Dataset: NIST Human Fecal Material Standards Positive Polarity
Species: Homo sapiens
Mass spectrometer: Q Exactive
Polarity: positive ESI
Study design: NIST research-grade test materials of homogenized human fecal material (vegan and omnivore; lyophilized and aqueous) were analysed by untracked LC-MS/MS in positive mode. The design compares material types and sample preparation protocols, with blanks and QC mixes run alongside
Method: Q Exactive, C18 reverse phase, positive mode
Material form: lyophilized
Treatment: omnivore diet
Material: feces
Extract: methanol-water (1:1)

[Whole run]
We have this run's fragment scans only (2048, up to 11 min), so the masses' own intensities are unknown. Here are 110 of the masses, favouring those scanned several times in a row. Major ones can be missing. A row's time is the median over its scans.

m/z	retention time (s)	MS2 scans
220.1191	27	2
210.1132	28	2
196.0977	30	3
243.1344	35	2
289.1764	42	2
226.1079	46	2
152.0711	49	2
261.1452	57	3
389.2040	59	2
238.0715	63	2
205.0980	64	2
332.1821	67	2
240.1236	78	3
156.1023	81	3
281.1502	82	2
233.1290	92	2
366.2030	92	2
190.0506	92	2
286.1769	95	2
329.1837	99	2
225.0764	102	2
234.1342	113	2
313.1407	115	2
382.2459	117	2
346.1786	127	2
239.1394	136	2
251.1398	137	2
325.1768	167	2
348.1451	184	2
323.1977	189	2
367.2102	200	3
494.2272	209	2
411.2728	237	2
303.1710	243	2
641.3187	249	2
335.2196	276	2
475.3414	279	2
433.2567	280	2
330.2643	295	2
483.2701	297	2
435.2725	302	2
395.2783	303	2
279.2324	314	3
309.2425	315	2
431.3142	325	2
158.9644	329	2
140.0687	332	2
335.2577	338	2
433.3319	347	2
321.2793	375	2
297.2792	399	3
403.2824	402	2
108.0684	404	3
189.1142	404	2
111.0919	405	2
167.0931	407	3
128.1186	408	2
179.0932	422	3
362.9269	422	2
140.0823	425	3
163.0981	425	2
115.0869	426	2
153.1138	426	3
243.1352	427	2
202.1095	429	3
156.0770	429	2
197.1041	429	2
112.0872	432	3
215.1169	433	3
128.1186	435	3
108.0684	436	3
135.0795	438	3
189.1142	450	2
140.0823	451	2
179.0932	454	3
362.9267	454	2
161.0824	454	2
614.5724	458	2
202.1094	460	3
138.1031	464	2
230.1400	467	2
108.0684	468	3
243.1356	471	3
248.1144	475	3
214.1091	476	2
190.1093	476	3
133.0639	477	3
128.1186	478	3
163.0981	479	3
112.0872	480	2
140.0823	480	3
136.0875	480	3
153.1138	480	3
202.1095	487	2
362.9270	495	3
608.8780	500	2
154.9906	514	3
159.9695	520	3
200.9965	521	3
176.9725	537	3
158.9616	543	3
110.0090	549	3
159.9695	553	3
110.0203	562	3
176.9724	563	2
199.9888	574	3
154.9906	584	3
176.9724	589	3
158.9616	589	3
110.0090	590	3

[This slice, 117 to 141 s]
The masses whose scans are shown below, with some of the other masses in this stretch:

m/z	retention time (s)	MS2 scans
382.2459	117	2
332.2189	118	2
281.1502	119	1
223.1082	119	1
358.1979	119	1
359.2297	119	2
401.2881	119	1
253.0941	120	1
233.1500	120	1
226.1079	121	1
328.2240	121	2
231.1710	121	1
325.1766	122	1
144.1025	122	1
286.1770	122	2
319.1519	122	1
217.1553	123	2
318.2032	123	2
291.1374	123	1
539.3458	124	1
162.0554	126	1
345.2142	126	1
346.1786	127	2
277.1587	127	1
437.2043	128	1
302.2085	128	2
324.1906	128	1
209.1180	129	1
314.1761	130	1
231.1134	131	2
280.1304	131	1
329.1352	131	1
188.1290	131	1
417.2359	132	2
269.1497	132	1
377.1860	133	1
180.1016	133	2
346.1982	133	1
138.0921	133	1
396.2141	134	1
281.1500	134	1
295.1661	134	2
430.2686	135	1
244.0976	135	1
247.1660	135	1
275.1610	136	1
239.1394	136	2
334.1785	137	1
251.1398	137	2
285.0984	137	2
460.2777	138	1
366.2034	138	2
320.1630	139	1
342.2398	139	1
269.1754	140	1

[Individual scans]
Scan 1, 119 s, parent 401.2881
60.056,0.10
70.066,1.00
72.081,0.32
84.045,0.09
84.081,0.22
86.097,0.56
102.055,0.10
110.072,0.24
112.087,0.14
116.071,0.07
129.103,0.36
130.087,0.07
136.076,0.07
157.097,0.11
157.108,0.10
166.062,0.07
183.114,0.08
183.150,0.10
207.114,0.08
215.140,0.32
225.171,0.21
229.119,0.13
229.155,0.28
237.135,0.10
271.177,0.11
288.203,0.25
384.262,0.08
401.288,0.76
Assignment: Likely formula C18H36N6O4 ([M+H]+, ion C18H37N6O4+).
Peak assignments: 401.288 C18H37N6O4+ precursor; 384.262 C18H34N5O4+; 288.203 C12H26N5O3+; 271.177 C12H23N4O3+; 229.155 C11H21N2O3+; 229.119 C10H17N2O4+; 225.171 C11H21N4O+; 215.140 C10H19N2O3+; 207.114 C11H15N2O2+; 183.150 C10H19N2O+; 183.114 C9H15N2O2+; 166.062 C7H8N3O2+; 157.108 C6H13N4O+; 157.097 C7H13N2O2+; 136.076 C8H10NO+; 130.087 C6H12NO2+; 129.103 C6H13N2O+; 116.071 C5H10NO2+; 112.087 C5H10N3+; 110.072 C5H8N3+; 102.055 C4H8NO2+; 86.097 C5H12N+; 84.081 C5H10N+; 84.045 C4H6NO+; 72.081 C4H10N+; 70.066 C4H8N+
Candidates for C18H36N6O4 [M+H]+, with the chance of each: 0.08 Arg-Ile-Ile, CCC(C)C(NC(=O)C(NC(=O)C(N)CCCN=C(N)N)C(C)CC)C(=O)O; 0.04 Arg-Ile-Leu, CCC(C)C(NC(=O)C(N)CCCN=C(N)N)C(=O)NC(CC(C)C)C(=O)O; 0.04 Arg-Leu-Ile, CCC(C)C(NC(=O)C(CC(C)C)NC(=O)C(N)CCCN=C(N)N)C(=O)O; 0.84 none of these

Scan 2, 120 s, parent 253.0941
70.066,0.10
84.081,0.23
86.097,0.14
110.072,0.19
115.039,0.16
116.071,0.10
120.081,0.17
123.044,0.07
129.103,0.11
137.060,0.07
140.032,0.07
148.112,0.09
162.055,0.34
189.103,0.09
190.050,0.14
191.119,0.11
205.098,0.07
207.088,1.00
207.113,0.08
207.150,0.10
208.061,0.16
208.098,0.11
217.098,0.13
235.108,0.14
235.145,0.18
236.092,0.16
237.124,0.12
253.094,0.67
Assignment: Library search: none. Formula candidates: C10H13N4O4+ 0.56. Top candidate: [M+H]+ of C10H12N4O4. If C10H13N4O4+: assigned product ions: 207.088 C9H11N4O2+, 162.055 C9H8NO2+, 137.060 C8H9O2+, 123.044 C7H7O2+, 120.081 C8H10N+, 116.071 C5H10NO2+, 115.039 C5H7O3+, 110.072 C5H8N3+, 84.081 C5H10N+, 70.066 C4H8N+. Mass differences fit CH2O2 to 207.088.

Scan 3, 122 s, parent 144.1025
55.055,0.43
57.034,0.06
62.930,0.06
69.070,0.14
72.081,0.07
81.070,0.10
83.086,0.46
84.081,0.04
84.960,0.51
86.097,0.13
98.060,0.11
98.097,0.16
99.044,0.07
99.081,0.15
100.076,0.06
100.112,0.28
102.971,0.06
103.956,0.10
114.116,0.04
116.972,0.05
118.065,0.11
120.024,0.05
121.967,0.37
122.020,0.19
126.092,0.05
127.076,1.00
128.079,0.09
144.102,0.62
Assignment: Tentative composition C7H14NO2+.
Peak assignments: 144.102 C7H14NO2+ precursor; 127.076 C7H11O2+; 126.092 C7H12NO+; 100.112 C6H14N+; 100.076 C5H10NO+; 99.081 C6H11O+; 99.044 C5H7O2+; 98.097 C6H12N+; 98.060 C5H8NO+; 86.097 C5H12N+; 84.081 C5H10N+; 83.086 C6H11+; 81.070 C6H9+; 72.081 C4H10N+; 69.070 C5H9+; 57.034 C3H5O+; 55.055 C4H7+

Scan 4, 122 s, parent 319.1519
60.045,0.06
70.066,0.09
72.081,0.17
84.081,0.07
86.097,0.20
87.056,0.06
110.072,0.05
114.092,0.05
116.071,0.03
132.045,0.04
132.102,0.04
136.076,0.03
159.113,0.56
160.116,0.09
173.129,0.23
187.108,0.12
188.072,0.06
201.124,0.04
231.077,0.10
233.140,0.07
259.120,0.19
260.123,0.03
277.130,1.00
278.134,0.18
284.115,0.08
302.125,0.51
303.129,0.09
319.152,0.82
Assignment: Tentative composition C14H19N6O3+. This scan alone may not settle the call.
Peak assignments: 319.152 C14H19N6O3+ precursor; 302.125 C14H16N5O3+; 284.115 C14H14N5O2+; 277.130 C13H17N4O3+; 259.120 C13H15N4O2+; 233.140 C12H17N4O+; 231.077 C12H11N2O3+; 188.072 C11H10NO2+; 187.108 C8H15N2O3+; 159.113 C7H15N2O2+; 132.102 C6H14NO2+; 132.045 C8H6NO+; 114.092 C6H12NO+; 110.072 C5H8N3+; 87.056 C3H7N2O+; 86.097 C5H12N+; 84.081 C5H10N+; 72.081 C4H10N+; 70.066 C4H8N+; 60.045 C2H6NO+

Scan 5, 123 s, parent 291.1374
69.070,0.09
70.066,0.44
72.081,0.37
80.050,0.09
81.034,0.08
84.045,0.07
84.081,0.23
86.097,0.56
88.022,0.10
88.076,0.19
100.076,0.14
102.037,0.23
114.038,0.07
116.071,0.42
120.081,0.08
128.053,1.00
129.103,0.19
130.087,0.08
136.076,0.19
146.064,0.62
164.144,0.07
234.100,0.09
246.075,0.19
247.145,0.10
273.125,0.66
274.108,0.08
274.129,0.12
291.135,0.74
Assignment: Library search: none. No formula scored well. Small ions: 164.144 C11H18N+, 130.087 C6H12NO2+, 129.103 C6H13N2O+, 120.081 C8H10N+, 116.071 C5H10NO2+, 100.076 C5H10NO+, 88.076 C4H10NO+, 86.097 C5H12N+, 84.081 C5H10N+, 84.045 C4H6NO+, 81.034 C5H5O+, 80.050 C5H6N+, 72.081 C4H10N+, 70.066 C4H8N+, 69.070 C5H9+. Possible markers: 86.097 (leucine or isoleucine immonium), 84.081 (lysine or pipecolate immonium), 70.066 (proline immonium).

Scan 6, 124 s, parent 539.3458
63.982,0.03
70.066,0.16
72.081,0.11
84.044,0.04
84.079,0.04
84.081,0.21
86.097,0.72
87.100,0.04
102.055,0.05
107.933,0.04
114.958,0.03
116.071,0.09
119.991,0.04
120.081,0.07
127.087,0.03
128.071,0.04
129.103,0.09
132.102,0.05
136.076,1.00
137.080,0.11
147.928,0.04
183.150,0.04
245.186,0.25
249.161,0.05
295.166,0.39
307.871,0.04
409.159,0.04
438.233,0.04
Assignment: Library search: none. Formula candidates: C27H47N4O7+ 0.09. Small ions: 136.076 C8H10NO+, 132.102 C6H14NO2+, 129.103 C6H13N2O+, 120.081 C8H10N+, 116.071 C5H10NO2+, 86.097 C5H12N+, 84.081 C5H10N+, 72.081 C4H10N+, 70.066 C4H8N+. Possible markers: 136.076 (tyrosine immonium), 86.097 (leucine or isoleucine immonium), 84.081 (lysine or pipecolate immonium).

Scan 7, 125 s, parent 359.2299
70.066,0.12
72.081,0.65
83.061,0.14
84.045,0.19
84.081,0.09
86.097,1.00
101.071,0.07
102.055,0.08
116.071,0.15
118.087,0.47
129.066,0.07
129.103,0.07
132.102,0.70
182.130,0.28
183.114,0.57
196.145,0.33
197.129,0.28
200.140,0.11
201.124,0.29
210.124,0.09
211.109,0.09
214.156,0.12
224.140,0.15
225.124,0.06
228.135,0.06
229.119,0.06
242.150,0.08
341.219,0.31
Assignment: [M+H]+ of C16H30N4O5; a weak lead is Gln-Val-Leu, CC(C)CC(NC(=O)C(NC(=O)C(N)CCC(N)=O)C(C)C)C(=O)O or something close to it.
Peak assignments: 341.219 C16H29N4O4+; 242.150 C11H20N3O3+; 229.119 C10H17N2O4+; 228.135 C10H18N3O3+; 225.124 C11H17N2O3+; 224.140 C11H18N3O2+; 214.156 C10H20N3O2+; 211.109 C10H15N2O3+; 210.124 C10H16N3O2+; 201.124 C9H17N2O3+; 200.140 C9H18N3O2+; 197.129 C10H17N2O2+; 196.145 C10H18N3O+; 183.114 C9H15N2O2+; 182.130 C9H16N3O+; 132.102 C6H14NO2+; 129.103 C6H13N2O+; 129.066 C5H9N2O2+; 118.087 C5H12NO2+; 116.071 C5H10NO2+; 102.055 C4H8NO2+; 101.071 C4H9N2O+; 86.097 C5H12N+; 84.081 C5H10N+; 84.045 C4H6NO+; 83.061 C4H7N2+; 72.081 C4H10N+; 70.066 C4H8N+
Candidates for C16H30N4O5 [M+H]+, with the chance of each: 0.33 Gln-Val-Leu, CC(C)CC(NC(=O)C(NC(=O)C(N)CCC(N)=O)C(C)C)C(=O)O; 0.12 Gln-Val-Ile, CCC(C)C(NC(=O)C(NC(=O)C(N)CCC(N)=O)C(C)C)C(=O)O; 0.55 none of these

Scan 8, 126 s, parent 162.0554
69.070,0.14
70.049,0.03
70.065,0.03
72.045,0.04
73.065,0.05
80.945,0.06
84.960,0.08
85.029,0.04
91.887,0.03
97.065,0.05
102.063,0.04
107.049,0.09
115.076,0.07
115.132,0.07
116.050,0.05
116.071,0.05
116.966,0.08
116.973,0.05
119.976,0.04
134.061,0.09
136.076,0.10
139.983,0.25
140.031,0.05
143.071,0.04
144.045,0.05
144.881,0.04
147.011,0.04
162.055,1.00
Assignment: Likely formula C9H7NO2 ([M+H]+, ion C9H8NO2+).

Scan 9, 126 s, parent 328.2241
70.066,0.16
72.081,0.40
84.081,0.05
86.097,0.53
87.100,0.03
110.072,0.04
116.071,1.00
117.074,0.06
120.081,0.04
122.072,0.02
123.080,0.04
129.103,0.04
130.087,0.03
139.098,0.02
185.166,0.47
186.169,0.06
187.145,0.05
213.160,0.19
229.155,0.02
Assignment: Likely formula C16H29N3O4 ([M+H]+, ion C16H30N3O4+). Class: Carboxylic acids and derivatives.
Peak assignments: 213.160 C11H21N2O2+; 187.145 C9H19N2O2+; 185.166 C10H21N2O+; 116.071 C5H10NO2+; 86.097 C5H12N+; 84.081 C5H10N+; 72.081 C4H10N+; 70.066 C4H8N+
Candidates for C16H29N3O4 [M+H]+, with the chance of each: 0.10 Ile-Val-Pro, CCC(C)C(N)C(=O)NC(C(=O)N1CCCC1C(=O)O)C(C)C; 0.08 Val-Ile-Pro, CCC(C)C(NC(=O)C(N)C(C)C)C(=O)N1CCCC1C(=O)O; 0.06 Leu-Val-Pro, CC(C)CC(N)C(=O)NC(C(=O)N1CCCC1C(=O)O)C(C)C; 0.04 Val-Leu-Pro, CC(C)CC(NC(=O)C(N)C(C)C)C(=O)N1CCCC1C(=O)O; 0.72 none of these

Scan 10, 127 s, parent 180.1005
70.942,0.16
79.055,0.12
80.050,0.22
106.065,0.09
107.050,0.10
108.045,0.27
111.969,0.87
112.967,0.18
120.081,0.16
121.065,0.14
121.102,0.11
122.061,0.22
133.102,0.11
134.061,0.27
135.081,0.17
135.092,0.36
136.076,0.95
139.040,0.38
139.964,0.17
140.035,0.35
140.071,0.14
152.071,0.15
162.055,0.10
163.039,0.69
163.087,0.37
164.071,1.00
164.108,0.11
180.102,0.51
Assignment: Likely formula C10H13NO2 ([M+H]+, ion C10H14NO2+).
Peak assignments: 180.102 C10H14NO2+ precursor; 164.071 C9H10NO2+; 152.071 C8H10NO2+; 140.071 C7H10NO2+; 136.076 C8H10NO+; 135.081 C9H11O+; 134.061 C8H8NO+; 122.061 C7H8NO+; 121.102 C9H13+; 121.065 C8H9O+; 120.081 C8H10N+; 108.045 C6H6NO+; 107.050 C7H7O+; 106.065 C7H8N+; 80.050 C5H6N+; 79.055 C6H7+

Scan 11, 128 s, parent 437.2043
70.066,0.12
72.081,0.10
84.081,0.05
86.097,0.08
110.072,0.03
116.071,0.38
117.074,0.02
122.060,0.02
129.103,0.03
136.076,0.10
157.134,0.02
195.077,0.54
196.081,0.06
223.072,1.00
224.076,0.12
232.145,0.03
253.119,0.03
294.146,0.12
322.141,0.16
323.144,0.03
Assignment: Tentative composition C20H29N4O7+.
Peak assignments: 322.141 C15H20N3O5+; 294.146 C14H20N3O4+; 223.072 C10H11N2O4+; 195.077 C9H11N2O3+; 136.076 C8H10NO+; 116.071 C5H10NO2+; 86.097 C5H12N+; 84.081 C5H10N+; 72.081 C4H10N+; 70.066 C4H8N+

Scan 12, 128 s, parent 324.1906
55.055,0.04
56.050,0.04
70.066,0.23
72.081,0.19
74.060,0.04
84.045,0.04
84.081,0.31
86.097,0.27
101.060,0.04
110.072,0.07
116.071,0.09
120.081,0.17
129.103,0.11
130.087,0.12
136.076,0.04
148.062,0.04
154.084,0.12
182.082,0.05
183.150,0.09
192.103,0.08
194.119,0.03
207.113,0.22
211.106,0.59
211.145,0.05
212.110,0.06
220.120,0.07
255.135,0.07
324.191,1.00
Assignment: Likely formula C14H27N3O4 ([M+Na]+, ion C14H27N3NaO4+). This scan alone may not settle the call.
Peak assignments: 324.191 C14H27N3NaO4+ precursor; 255.135 C12H19N2O4+; 211.145 C11H19N2O2+; 211.106 C8H16N2NaO3+; 207.113 C11H15N2O2+; 194.119 C11H16NO2+; 192.103 C11H14NO2+; 183.150 C10H19N2O+; 182.082 C9H12NO3+; 154.084 C6H13NNaO2+; 136.076 C8H10NO+; 130.087 C6H12NO2+; 129.103 C6H13N2O+; 120.081 C8H10N+; 116.071 C5H10NO2+; 110.072 C5H8N3+; 101.060 C5H9O2+; 86.097 C5H12N+; 84.081 C5H10N+; 84.045 C4H6NO+; 74.060 C3H8NO+; 72.081 C4H10N+; 70.066 C4H8N+; 56.050 C3H6N+; 55.055 C4H7+

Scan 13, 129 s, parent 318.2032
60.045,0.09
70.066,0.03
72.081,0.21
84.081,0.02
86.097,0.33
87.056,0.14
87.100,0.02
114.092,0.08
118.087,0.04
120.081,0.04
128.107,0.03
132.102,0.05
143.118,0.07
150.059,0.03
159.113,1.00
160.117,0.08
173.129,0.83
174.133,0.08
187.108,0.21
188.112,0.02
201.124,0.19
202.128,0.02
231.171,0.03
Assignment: Likely formula C14H27N3O5 ([M+H]+, ion C14H28N3O5+). Class: Carboxylic acids and derivatives.
Peak assignments: 201.124 C9H17N2O3+; 187.108 C8H15N2O3+; 173.129 C8H17N2O2+; 159.113 C7H15N2O2+; 143.118 C7H15N2O+; 132.102 C6H14NO2+; 114.092 C6H12NO+; 87.056 C3H7N2O+; 86.097 C5H12N+; 72.081 C4H10N+; 60.045 C2H6NO+
Candidates for C14H27N3O5 [M+H]+, with the chance of each: 0.20 Ser-Val-Ile, CCC(C)C(NC(=O)C(NC(=O)C(N)CO)C(C)C)C(=O)O; 0.15 Ser-Val-Leu, CC(C)CC(NC(=O)C(NC(=O)C(N)CO)C(C)C)C(=O)O; 0.07 Ser-Leu-Val, CC(C)CC(NC(=O)C(N)CO)C(=O)NC(C(=O)O)C(C)C; 0.58 none of these

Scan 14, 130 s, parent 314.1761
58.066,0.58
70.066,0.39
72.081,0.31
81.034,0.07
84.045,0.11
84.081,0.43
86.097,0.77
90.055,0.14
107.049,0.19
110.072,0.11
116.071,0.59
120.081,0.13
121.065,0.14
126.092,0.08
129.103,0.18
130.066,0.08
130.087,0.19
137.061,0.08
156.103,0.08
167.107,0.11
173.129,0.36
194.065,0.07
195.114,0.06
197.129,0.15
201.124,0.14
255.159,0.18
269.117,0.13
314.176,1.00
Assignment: [M]+ of C19H24NO3; a weak lead is Lotusine, COc1cc2c(cc1O)CC[N+](C)(C)C2Cc1ccc(O)cc1 or something close to it.
Peak assignments: 314.176 C19H24NO3+ precursor; 269.117 C17H17O3+; 167.107 C10H15O2+; 156.103 C8H14NO2+; 137.061 C8H9O2+; 130.087 C6H12NO2+; 130.066 C9H8N+; 126.092 C7H12NO+; 121.065 C8H9O+; 120.081 C8H10N+; 116.071 C5H10NO2+; 107.049 C7H7O+; 90.055 C3H8NO2+; 86.097 C5H12N+; 84.081 C5H10N+; 84.045 C4H6NO+; 81.034 C5H5O+; 72.081 C4H10N+; 70.066 C4H8N+; 58.066 C3H8N+

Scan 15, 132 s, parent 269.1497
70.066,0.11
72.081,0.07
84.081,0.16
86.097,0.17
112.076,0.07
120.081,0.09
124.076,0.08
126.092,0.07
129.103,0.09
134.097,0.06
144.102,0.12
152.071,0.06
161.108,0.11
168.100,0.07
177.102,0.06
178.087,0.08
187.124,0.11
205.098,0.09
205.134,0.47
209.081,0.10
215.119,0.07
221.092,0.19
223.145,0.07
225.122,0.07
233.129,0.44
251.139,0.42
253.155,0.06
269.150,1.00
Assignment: The ion is C13H21N2O4+. This scan alone may not settle the call.
Peak assignments: 269.150 C13H21N2O4+ precursor; 251.139 C13H19N2O3+; 233.129 C13H17N2O2+; 223.145 C12H19N2O2+; 221.092 C11H13N2O3+; 215.119 C13H15N2O+; 209.081 C11H13O4+; 205.134 C12H17N2O+; 205.098 C11H13N2O2+; 187.124 C12H15N2+; 178.087 C10H12NO2+; 177.102 C10H13N2O+; 161.108 C10H13N2+; 152.071 C8H10NO2+; 144.102 C7H14NO2+; 134.097 C9H12N+; 129.103 C6H13N2O+; 126.092 C7H12NO+; 124.076 C7H10NO+; 120.081 C8H10N+; 112.076 C6H10NO+; 86.097 C5H12N+; 84.081 C5H10N+; 72.081 C4H10N+; 70.066 C4H8N+
Candidates for C13H20N2O4 [M+H]+, with the chance of each: 0.19 Cc1ncc(CO)c(CNC(C(=O)O)C(C)C)c1O; 0.81 none of these

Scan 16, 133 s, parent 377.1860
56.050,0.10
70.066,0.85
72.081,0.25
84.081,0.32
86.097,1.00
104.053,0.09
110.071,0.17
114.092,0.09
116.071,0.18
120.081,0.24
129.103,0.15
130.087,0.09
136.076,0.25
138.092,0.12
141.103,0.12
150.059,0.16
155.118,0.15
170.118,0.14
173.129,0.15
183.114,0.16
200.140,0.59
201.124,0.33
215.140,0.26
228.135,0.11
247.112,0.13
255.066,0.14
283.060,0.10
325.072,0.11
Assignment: [M+H]+ of C15H28N4O5S; a weak lead is Ile-Asn-Met, CCC(C)C(N)C(=O)NC(CC(N)=O)C(=O)NC(CCSC)C(=O)O or something close to it.
Peak assignments: 247.112 C10H19N2O3S+; 228.135 C10H18N3O3+; 215.140 C10H19N2O3+; 201.124 C9H17N2O3+; 200.140 C9H18N3O2+; 183.114 C9H15N2O2+; 173.129 C8H17N2O2+; 170.118 C9H16NO2+; 155.118 C8H15N2O+; 150.059 C5H12NO2S+; 141.103 C7H13N2O+; 138.092 C8H12NO+; 136.076 C8H10NO+; 130.087 C6H12NO2+; 129.103 C6H13N2O+; 120.081 C8H10N+; 116.071 C5H10NO2+; 114.092 C6H12NO+; 110.071 C5H8N3+; 104.053 C4H10NS+; 86.097 C5H12N+; 84.081 C5H10N+; 72.081 C4H10N+; 70.066 C4H8N+; 56.050 C3H6N+

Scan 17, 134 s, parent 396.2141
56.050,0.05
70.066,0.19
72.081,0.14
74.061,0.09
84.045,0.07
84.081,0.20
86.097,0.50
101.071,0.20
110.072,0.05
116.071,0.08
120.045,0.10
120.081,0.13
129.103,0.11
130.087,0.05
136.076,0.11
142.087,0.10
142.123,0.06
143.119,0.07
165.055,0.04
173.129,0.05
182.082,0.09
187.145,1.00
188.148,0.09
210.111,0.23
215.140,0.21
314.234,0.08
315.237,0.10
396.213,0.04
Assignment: Likely formula C19H29N3O6 ([M+H]+, ion C19H30N3O6+). Class: Polypeptides.
Peak assignments: 396.213 C19H30N3O6+ precursor; 215.140 C10H19N2O3+; 187.145 C9H19N2O2+; 182.082 C9H12NO3+; 173.129 C8H17N2O2+; 165.055 C9H9O3+; 143.119 C7H15N2O+; 142.123 C8H16NO+; 142.087 C7H12NO2+; 136.076 C8H10NO+; 130.087 C6H12NO2+; 129.103 C6H13N2O+; 120.081 C8H10N+; 120.045 C7H6NO+; 116.071 C5H10NO2+; 110.072 C5H8N3+; 101.071 C4H9N2O+; 86.097 C5H12N+; 84.081 C5H10N+; 84.045 C4H6NO+; 74.061 C3H8NO+; 72.081 C4H10N+; 70.066 C4H8N+; 56.050 C3H6N+
Candidates for C19H29N3O6 [M+H]+, with the chance of each: 0.27 Thr-Leu-Tyr, CC(C)CC(NC(=O)C(N)C(C)O)C(=O)NC(Cc1ccc(O)cc1)C(=O)O; 0.11 Thr-Ile-Tyr, CCC(C)C(NC(=O)C(N)C(C)O)C(=O)NC(Cc1ccc(O)cc1)C(=O)O; 0.62 none of these

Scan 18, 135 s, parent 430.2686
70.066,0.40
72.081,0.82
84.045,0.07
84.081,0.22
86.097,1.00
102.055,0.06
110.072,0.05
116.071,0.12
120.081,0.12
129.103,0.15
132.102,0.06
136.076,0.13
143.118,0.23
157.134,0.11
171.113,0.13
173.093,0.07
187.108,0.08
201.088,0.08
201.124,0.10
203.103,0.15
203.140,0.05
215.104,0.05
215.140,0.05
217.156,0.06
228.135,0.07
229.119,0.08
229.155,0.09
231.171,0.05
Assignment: Tentative composition C19H36N5O6+.
Peak assignments: 231.171 C11H23N2O3+; 229.155 C11H21N2O3+; 229.119 C10H17N2O4+; 228.135 C10H18N3O3+; 217.156 C10H21N2O3+; 215.140 C10H19N2O3+; 215.104 C9H15N2O4+; 203.140 C9H19N2O3+; 203.103 C8H15N2O4+; 201.124 C9H17N2O3+; 201.088 C8H13N2O4+; 187.108 C8H15N2O3+; 173.093 C7H13N2O3+; 171.113 C8H15N2O2+; 157.134 C8H17N2O+; 143.118 C7H15N2O+; 136.076 C8H10NO+; 132.102 C6H14NO2+; 129.103 C6H13N2O+; 120.081 C8H10N+; 116.071 C5H10NO2+; 110.072 C5H8N3+; 102.055 C4H8NO2+; 86.097 C5H12N+; 84.081 C5H10N+; 84.045 C4H6NO+; 72.081 C4H10N+; 70.066 C4H8N+

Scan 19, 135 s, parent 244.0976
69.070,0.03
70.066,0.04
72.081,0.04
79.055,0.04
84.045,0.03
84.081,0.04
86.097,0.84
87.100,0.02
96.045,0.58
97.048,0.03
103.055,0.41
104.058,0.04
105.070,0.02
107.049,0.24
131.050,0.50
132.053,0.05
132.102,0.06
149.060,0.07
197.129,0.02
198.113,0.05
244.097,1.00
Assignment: Tentative composition C14H14NO3+.
Peak assignments: 244.097 C14H14NO3+ precursor; 149.060 C9H9O2+; 131.050 C9H7O+; 107.049 C7H7O+; 103.055 C8H7+; 96.045 C5H6NO+; 79.055 C6H7+; 70.066 C4H8N+
Candidates for C14H14NO3 [M]+, with the chance of each: 0.46 2-(3-hydroxypyridin-1-ium-1-yl)-3-phenylpropanoate, O=C(O)C(Cc1ccccc1)[n+]1cccc(O)c1; 0.54 none of these

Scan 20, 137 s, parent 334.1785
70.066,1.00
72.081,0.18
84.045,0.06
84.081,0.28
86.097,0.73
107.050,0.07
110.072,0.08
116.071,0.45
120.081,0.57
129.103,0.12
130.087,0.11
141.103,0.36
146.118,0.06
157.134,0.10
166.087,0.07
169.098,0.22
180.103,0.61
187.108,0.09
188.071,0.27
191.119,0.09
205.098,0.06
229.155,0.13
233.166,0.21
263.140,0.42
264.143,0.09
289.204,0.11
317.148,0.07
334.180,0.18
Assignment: [M+H]+ of C17H23N3O4; a weak lead is Ala-Phe-Pro, CC(N)C(=O)NC(Cc1ccccc1)C(=O)N1CCCC1C(=O)O or something close to it.
Peak assignments: 334.180 C17H24N3O4+ precursor; 263.140 C14H19N2O3+; 233.166 C14H21N2O+; 229.155 C11H21N2O3+; 205.098 C11H13N2O2+; 191.119 C11H15N2O+; 188.071 C11H10NO2+; 187.108 C8H15N2O3+; 180.103 C10H14NO2+; 169.098 C8H13N2O2+; 166.087 C9H12NO2+; 157.134 C8H17N2O+; 146.118 C7H16NO2+; 141.103 C7H13N2O+; 130.087 C6H12NO2+; 129.103 C6H13N2O+; 120.081 C8H10N+; 116.071 C5H10NO2+; 110.072 C5H8N3+; 107.050 C7H7O+; 86.097 C5H12N+; 84.081 C5H10N+; 84.045 C4H6NO+; 72.081 C4H10N+; 70.066 C4H8N+
Candidates for C17H23N3O4 [M+H]+, with the chance of each: 0.20 Ala-Phe-Pro, CC(N)C(=O)NC(Cc1ccccc1)C(=O)N1CCCC1C(=O)O; 0.05 Ala-Pro-Phe, CC(N)C(=O)N1CCCC1C(=O)NC(Cc1ccccc1)C(=O)O; 0.75 none of these

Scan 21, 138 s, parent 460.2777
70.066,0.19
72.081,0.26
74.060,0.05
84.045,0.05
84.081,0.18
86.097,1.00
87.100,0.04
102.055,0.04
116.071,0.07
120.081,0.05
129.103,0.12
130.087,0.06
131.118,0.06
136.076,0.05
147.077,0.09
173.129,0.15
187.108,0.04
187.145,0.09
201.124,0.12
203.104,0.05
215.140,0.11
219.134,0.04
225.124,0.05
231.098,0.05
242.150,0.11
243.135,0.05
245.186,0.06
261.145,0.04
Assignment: Likely formula C20H37N5O7 ([M+H]+, ion C20H38N5O7+). This scan alone may not settle the call.
Peak assignments: 261.145 C11H21N2O5+; 245.186 C12H25N2O3+; 243.135 C11H19N2O4+; 242.150 C11H20N3O3+; 231.098 C9H15N2O5+; 225.124 C11H17N2O3+; 219.134 C9H19N2O4+; 215.140 C10H19N2O3+; 203.104 C8H15N2O4+; 201.124 C9H17N2O3+; 187.145 C9H19N2O2+; 173.129 C8H17N2O2+; 147.077 C5H11N2O3+; 136.076 C8H10NO+; 131.118 C6H15N2O+; 130.087 C6H12NO2+; 129.103 C6H13N2O+; 120.081 C8H10N+; 116.071 C5H10NO2+; 102.055 C4H8NO2+; 86.097 C5H12N+; 84.081 C5H10N+; 84.045 C4H6NO+; 74.060 C3H8NO+; 72.081 C4H10N+; 70.066 C4H8N+

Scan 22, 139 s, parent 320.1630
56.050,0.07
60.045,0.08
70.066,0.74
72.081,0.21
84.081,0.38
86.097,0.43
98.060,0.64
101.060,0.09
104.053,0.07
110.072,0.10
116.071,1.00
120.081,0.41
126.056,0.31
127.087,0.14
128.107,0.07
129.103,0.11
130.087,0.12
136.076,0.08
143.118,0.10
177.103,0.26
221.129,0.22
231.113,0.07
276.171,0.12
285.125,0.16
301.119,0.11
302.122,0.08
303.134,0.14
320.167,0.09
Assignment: [M+H]+ of C16H21N3O4; probably Gly-Phe-Pro, NCC(=O)NC(Cc1ccccc1)C(=O)N1CCCC1C(=O)O or a near isomer. Class: Carboxylic acids and derivatives.
Peak assignments: 303.134 C16H19N2O4+; 285.125 C16H17N2O3+; 276.171 C15H22N3O2+; 231.113 C13H15N2O2+; 221.129 C12H17N2O2+; 177.103 C10H13N2O+; 143.118 C7H15N2O+; 136.076 C8H10NO+; 130.087 C6H12NO2+; 129.103 C6H13N2O+; 128.107 C7H14NO+; 127.087 C6H11N2O+; 126.056 C6H8NO2+; 120.081 C8H10N+; 116.071 C5H10NO2+; 110.072 C5H8N3+; 101.060 C5H9O2+; 98.060 C5H8NO+; 86.097 C5H12N+; 84.081 C5H10N+; 72.081 C4H10N+; 70.066 C4H8N+; 60.045 C2H6NO+; 56.050 C3H6N+

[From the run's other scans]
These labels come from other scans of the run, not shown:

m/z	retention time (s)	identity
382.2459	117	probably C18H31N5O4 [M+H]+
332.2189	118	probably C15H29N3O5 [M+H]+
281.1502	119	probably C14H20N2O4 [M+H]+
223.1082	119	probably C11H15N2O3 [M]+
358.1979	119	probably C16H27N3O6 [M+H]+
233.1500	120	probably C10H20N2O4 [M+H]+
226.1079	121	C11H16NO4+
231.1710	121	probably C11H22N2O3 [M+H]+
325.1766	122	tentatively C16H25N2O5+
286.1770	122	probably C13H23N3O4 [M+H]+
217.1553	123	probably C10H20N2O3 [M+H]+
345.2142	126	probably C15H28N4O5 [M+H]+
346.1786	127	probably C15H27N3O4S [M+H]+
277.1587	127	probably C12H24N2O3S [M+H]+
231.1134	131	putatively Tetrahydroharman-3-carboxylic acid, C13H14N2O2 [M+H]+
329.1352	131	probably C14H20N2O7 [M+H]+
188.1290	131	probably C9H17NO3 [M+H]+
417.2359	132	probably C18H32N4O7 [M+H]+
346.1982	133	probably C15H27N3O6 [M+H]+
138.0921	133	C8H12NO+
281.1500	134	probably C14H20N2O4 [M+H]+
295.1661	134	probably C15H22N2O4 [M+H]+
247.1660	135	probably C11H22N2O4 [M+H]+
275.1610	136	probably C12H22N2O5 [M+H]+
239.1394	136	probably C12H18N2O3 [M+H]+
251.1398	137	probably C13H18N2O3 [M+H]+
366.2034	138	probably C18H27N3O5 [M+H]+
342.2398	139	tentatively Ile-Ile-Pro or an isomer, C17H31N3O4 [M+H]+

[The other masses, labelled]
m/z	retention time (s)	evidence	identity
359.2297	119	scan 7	tentatively Gln-Val-Leu or an isomer, C16H30N4O5 [M+H]+
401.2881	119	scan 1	probably C18H36N6O4 [M+H]+
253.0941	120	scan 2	no label
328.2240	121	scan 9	probably C16H29N3O4 [M+H]+
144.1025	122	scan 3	tentatively C7H14NO2+
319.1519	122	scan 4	tentatively C14H19N6O3+
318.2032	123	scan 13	probably C14H27N3O5 [M+H]+
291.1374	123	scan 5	no label
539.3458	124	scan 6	no label
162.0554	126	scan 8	probably C9H7NO2 [M+H]+
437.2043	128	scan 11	tentatively C20H29N4O7+
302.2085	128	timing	probably [M+H]+ of the molecule that gives 324.1906 (C14H27N3O4)
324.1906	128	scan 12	probably C14H27N3O4 [M+Na]+
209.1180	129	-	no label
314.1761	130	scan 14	tentatively Lotusine or an isomer, C19H24NO3 [M]+
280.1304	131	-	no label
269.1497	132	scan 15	probably C13H21N2O4+
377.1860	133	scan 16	tentatively Ile-Asn-Met or an isomer, C15H28N4O5S [M+H]+
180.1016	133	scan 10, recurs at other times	probably C10H13NO2 [M+H]+ (perhaps background, or a peak's tail)
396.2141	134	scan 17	probably C19H29N3O6 [M+H]+
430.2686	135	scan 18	tentatively C19H36N5O6+
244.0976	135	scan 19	tentatively C14H14NO3+
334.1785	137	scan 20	tentatively Ala-Phe-Pro or an isomer, C17H23N3O4 [M+H]+
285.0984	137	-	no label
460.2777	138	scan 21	probably C20H37N5O7 [M+H]+
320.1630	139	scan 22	likely Gly-Phe-Pro or an isomer, C16H21N3O4 [M+H]+
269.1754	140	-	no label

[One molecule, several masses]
- At 128 s, 2 masses probably come from one molecule, C14H27N3O4: 324.1906 [M+Na]+ and 302.2085 [M+H]+.